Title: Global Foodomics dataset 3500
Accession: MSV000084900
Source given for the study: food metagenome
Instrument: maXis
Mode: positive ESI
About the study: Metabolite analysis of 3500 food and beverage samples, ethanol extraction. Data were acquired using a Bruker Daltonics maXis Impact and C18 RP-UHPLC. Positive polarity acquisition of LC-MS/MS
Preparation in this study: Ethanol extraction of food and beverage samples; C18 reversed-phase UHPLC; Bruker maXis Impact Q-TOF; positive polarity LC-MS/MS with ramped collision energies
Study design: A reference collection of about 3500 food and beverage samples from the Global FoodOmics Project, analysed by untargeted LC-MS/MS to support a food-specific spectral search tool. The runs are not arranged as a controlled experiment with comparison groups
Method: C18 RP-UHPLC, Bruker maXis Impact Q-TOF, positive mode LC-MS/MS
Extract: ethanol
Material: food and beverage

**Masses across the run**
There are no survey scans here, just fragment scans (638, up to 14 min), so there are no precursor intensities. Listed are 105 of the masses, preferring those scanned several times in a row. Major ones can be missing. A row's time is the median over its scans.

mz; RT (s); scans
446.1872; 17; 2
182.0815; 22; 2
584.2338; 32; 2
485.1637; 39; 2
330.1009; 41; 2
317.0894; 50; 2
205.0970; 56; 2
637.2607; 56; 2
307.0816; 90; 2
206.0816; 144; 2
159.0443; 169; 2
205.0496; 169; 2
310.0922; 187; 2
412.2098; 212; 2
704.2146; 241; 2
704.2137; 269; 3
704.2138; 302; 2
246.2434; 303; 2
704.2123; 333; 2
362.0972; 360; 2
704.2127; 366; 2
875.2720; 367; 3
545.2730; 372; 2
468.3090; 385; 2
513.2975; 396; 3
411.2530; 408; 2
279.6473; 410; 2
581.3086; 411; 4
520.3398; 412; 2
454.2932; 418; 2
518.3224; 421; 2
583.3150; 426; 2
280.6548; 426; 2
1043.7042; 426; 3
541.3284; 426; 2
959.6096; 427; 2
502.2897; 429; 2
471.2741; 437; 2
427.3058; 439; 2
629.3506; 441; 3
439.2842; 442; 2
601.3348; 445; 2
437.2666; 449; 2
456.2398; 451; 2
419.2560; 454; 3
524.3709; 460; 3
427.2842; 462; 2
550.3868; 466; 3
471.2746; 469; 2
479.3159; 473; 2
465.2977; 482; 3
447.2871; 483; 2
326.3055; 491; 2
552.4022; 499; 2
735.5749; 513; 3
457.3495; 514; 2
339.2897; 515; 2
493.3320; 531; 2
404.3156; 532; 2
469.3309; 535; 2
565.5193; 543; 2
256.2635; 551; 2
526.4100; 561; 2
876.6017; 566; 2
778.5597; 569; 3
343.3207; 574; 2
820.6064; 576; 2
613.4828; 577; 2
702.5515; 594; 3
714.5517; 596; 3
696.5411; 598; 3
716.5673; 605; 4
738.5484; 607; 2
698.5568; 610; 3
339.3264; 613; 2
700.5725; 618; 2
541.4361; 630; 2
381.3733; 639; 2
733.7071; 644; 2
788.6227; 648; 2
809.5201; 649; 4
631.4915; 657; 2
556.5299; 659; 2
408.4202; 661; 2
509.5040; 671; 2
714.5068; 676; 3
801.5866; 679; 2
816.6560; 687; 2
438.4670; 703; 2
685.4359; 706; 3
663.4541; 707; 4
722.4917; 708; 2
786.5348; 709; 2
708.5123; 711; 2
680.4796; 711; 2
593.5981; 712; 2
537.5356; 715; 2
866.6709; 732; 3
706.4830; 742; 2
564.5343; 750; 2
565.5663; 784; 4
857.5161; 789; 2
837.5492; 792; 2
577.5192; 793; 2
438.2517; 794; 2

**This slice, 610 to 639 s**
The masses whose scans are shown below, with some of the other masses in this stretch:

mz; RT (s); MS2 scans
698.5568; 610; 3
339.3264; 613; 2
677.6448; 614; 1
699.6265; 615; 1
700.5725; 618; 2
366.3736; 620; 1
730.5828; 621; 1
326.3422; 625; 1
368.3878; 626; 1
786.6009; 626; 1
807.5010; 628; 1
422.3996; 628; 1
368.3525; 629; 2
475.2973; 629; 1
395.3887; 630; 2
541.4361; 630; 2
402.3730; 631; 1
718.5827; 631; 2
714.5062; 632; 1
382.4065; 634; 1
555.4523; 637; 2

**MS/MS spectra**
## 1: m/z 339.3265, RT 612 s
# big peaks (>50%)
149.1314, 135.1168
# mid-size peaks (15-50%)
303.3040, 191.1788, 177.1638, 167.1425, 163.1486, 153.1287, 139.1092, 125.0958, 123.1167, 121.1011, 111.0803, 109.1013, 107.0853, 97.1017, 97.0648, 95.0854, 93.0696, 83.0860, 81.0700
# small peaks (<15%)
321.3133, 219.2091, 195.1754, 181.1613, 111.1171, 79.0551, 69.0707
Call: Neutral losses: 2 H2O to 303.3040. Ion C22H43O2+, likely [M+H]+ of C22H42O2; structure open.

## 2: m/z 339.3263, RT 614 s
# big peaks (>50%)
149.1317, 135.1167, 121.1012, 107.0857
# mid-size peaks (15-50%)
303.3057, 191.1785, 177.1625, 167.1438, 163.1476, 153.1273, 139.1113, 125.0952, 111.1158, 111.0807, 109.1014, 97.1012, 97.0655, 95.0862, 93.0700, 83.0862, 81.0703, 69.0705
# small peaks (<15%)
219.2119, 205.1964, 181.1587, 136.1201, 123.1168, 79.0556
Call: Ion formula C22H43O2+; adduct and structure open.

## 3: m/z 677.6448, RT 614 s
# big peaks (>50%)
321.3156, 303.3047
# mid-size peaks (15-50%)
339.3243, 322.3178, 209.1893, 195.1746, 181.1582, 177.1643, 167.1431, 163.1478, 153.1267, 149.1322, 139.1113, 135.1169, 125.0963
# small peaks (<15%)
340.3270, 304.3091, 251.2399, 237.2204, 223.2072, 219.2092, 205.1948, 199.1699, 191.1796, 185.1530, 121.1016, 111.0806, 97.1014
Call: Appears at about the same time as scan 1, and together they fit one molecule, C22H42O2, as [M+H]+ there and [2M+H]+ here. That would make the ion C44H85O4+.

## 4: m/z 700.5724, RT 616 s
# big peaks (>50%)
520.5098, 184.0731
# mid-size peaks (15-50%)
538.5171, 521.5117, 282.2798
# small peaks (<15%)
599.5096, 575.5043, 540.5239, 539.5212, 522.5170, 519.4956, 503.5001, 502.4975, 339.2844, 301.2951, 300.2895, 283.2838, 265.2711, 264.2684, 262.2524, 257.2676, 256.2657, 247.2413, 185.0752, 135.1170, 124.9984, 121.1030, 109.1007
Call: Neutral losses: C6H10O5 to 538.5171, C6H12O6 to 520.5098. Formula: undetermined. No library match.

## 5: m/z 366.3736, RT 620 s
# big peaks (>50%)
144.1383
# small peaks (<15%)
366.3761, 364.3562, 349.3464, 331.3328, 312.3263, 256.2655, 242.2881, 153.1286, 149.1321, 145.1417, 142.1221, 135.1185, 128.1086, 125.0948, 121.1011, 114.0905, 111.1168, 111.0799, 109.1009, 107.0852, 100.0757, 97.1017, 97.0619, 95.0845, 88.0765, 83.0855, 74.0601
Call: Assigned ions: 144.1383 C8H18NO+, 100.0757 C5H10NO+, 97.1017 C7H13+, 83.0855 C6H11+. Ion formula C24H48NO+; adduct and structure open.

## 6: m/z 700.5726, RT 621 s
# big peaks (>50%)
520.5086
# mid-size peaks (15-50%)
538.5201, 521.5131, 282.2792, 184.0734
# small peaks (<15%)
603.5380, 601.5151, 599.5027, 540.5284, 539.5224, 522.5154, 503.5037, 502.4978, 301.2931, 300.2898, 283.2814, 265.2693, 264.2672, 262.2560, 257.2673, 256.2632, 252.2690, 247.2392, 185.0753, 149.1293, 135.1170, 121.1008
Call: Neutral losses: C6H10O5 to 538.5201, C6H12O6 to 520.5086. Formula: undetermined. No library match.

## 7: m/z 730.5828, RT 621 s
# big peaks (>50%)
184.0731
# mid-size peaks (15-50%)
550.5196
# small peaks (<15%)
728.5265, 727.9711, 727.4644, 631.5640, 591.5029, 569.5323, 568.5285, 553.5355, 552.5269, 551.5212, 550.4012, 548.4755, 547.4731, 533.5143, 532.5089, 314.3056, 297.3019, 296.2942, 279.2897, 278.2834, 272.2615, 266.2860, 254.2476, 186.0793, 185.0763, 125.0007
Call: Neutral losses: C6H10O5 to 568.5285, C6H12O6 to 550.5196. Formula: undetermined. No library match.

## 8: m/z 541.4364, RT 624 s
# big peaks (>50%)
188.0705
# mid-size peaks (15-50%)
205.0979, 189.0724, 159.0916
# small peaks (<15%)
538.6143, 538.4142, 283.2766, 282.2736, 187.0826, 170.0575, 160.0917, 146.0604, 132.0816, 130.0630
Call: Diagnostic: 159.0916 tryptophan immonium. C34H56N2O3, seen as [M+H]+. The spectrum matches Trp-C23:0, C(CCCCCCC)CCCCCCCCCCCCCCC(=O)NC(Cc1c[nH]c2ccccc12)C(=O)O (MSI level 2). Chain, branch and double-bond positions are not determined.

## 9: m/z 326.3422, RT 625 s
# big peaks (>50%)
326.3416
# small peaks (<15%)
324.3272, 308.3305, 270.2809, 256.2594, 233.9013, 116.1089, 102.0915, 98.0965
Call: Neutral losses: H2O to 308.3305. Fragments: 308.3305 C21H42N+, 102.0915 C5H12NO+, 98.0965 C6H12N+. Ion C21H44NO+, likely [M+H]+ of C21H43NO; structure open.

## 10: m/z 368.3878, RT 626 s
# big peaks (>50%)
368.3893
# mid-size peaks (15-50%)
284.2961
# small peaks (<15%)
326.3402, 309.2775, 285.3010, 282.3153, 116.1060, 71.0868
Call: Ion C24H50NO+, likely [M+H]+ of C24H49NO; structure open.

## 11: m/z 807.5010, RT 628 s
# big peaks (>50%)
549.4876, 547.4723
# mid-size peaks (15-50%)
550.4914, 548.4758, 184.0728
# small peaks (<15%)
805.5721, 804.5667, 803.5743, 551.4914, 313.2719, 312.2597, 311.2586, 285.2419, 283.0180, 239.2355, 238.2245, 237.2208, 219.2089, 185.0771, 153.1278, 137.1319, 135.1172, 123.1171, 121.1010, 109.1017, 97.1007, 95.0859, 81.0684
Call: Likely the lipid PI 32:2 (C41H75O13P, [M+H]+).

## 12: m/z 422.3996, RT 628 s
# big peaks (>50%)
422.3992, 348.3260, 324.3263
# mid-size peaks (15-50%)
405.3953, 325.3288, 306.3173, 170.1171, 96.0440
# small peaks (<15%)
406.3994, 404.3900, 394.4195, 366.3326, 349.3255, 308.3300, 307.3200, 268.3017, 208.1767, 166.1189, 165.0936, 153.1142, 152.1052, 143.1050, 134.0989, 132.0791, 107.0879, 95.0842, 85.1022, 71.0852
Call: Best ion formula, uncertain: C27H52NO2+.

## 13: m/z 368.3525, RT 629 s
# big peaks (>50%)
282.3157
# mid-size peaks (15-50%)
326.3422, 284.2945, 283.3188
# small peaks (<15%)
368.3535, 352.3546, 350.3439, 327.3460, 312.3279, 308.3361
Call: Ion formula C23H46NO2+; adduct and structure open.

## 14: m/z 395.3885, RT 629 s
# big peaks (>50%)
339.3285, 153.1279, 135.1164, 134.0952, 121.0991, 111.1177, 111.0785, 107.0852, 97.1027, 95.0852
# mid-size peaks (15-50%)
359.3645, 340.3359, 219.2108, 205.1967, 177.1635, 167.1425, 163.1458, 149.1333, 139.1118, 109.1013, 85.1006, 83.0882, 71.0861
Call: Fragments with one fitting formula: 153.1279 C10H17O+, 139.1118 C9H15O+, 135.1164 C10H15+, 107.0852 C8H11+, 95.0852 C7H11+. Formula candidates: C26H51O2+, score 0.54. If right, neutral C26H50O2, [M+H]+. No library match.

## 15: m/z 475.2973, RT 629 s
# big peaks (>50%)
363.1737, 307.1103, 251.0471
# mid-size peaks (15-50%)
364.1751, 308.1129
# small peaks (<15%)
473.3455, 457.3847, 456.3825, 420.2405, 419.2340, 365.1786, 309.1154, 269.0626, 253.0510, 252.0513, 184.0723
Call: [M+H]+ of C28H43O4P; best candidate, uncertain: bis(2,4-ditert-butylphenyl) hydrogen phosphate, CC(C)(C)c1ccc(OP(=O)(O)Oc2ccc(C(C)(C)C)cc2C(C)(C)C)c(C(C)(C)C)c1. This scan alone may not settle the call.
Candidates for C28H43O4P [M+H]+, with the chance of each: bis(2,4-ditert-butylphenyl) hydrogen phosphate, CC(C)(C)c1ccc(OP(=O)(O)Oc2ccc(C(C)(C)C)cc2C(C)(C)C)c(C(C)(C)C)c1: 54%; something else: 46%

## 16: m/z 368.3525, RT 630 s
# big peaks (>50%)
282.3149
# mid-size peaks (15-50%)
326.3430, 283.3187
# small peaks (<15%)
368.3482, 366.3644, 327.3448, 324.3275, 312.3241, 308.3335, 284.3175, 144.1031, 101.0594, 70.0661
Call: Assigned ions: 326.3430 C21H44NO+, 282.3149 C19H40N+. Ion formula C23H46NO2+; adduct and structure open.

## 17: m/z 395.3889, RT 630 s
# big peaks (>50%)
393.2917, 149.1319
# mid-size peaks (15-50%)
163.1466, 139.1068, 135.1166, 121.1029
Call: Assigned ions: 149.1319 C11H17+, 135.1166 C10H15+. Best ion formula, uncertain: C26H51O2+.

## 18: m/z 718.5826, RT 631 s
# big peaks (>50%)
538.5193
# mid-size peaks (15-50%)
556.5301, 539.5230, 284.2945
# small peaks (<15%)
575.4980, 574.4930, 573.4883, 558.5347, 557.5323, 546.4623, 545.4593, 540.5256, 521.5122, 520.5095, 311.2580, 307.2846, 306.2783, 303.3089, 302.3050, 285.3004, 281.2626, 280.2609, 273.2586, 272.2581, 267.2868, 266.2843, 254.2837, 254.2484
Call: Neutral losses: C6H10O5 to 556.5301, C6H12O6 to 538.5193. Assigned ions: 556.5301 C34H70NO4+, 538.5193 C34H68NO3+, 284.2945 C18H38NO+. Likely the lipid HexCer 34:0;O3 (C40H79NO9, [M+H]+).

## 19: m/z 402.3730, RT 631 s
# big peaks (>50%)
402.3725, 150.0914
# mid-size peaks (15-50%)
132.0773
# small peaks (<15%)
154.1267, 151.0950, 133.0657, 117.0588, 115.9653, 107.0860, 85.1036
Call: Ion formula C27H48NO+; adduct and structure open. This scan alone may not settle the call.
Candidates for C27H47NO [M+H]+, with the chance of each: N-ethyl-N-octadecylbenzamide, CCCCCCCCCCCCCCCCCCN(CC)C(=O)c1ccccc1: 14%; N-octadecyl-3-phenylpropanamide, CCCCCCCCCCCCCCCCCCNC(=O)CCc1ccccc1: 6%; 2,4-dimethyl-3-octadecylbenzamide, CCCCCCCCCCCCCCCCCCc1c(C)ccc(C(N)=O)c1C: 3%; something else: 77%

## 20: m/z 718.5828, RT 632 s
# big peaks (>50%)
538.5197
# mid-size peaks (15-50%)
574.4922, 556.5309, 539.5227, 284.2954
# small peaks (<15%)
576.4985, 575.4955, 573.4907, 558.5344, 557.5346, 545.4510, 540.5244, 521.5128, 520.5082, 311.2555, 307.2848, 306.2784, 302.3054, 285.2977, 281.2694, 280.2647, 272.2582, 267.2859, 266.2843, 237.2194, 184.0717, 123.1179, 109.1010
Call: Neutral losses: C6H10O5 to 556.5309, C6H12O6 to 538.5197. A weak lead: HexCer 34:0;O3, C40H79NO9, [M+H]+.

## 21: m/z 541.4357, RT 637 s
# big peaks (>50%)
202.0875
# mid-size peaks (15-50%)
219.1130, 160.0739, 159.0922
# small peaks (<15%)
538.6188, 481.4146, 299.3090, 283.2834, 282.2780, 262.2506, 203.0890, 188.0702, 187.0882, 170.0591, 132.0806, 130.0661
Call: Fragments with one fitting formula: 159.0922 C10H11N2+, 132.0806 C9H10N+. Formula: undetermined. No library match.

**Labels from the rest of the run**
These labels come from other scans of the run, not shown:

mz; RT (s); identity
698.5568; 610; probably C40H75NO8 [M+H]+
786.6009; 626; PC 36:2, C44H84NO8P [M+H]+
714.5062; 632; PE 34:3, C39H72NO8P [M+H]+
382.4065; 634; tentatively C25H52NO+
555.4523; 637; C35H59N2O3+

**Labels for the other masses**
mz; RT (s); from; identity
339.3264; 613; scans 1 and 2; probably C22H42O2 [M+H]+
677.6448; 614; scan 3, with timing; probably [2M+H]+ of the molecule that gives 339.3264 (C22H42O2)
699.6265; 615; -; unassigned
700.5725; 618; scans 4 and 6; unassigned
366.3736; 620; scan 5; C24H48NO+
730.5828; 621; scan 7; unassigned
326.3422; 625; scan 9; probably C21H43NO [M+H]+
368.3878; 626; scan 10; probably C24H49NO [M+H]+
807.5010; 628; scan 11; likely PI 32:2, C41H75O13P [M+H]+
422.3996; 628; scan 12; tentatively C27H52NO2+
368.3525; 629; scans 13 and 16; C23H46NO2+
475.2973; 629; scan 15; tentatively bis(2,4-ditert-butylphenyl) hydrogen phosphate, C28H43O4P [M+H]+, usually a lab contaminant
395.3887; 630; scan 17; tentatively C26H51O2+
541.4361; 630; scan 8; putatively Trp-C23:0 or an isomer, C34H56N2O3 [M+H]+
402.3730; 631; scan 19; probably C27H48NO+
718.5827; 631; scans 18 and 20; likely HexCer 34:0;O3, C40H79NO9 [M+H]+

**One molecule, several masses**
- At 613 s, 2 masses probably come from one molecule, C22H42O2: 339.3264 [M+H]+ and 677.6448 [2M+H]+.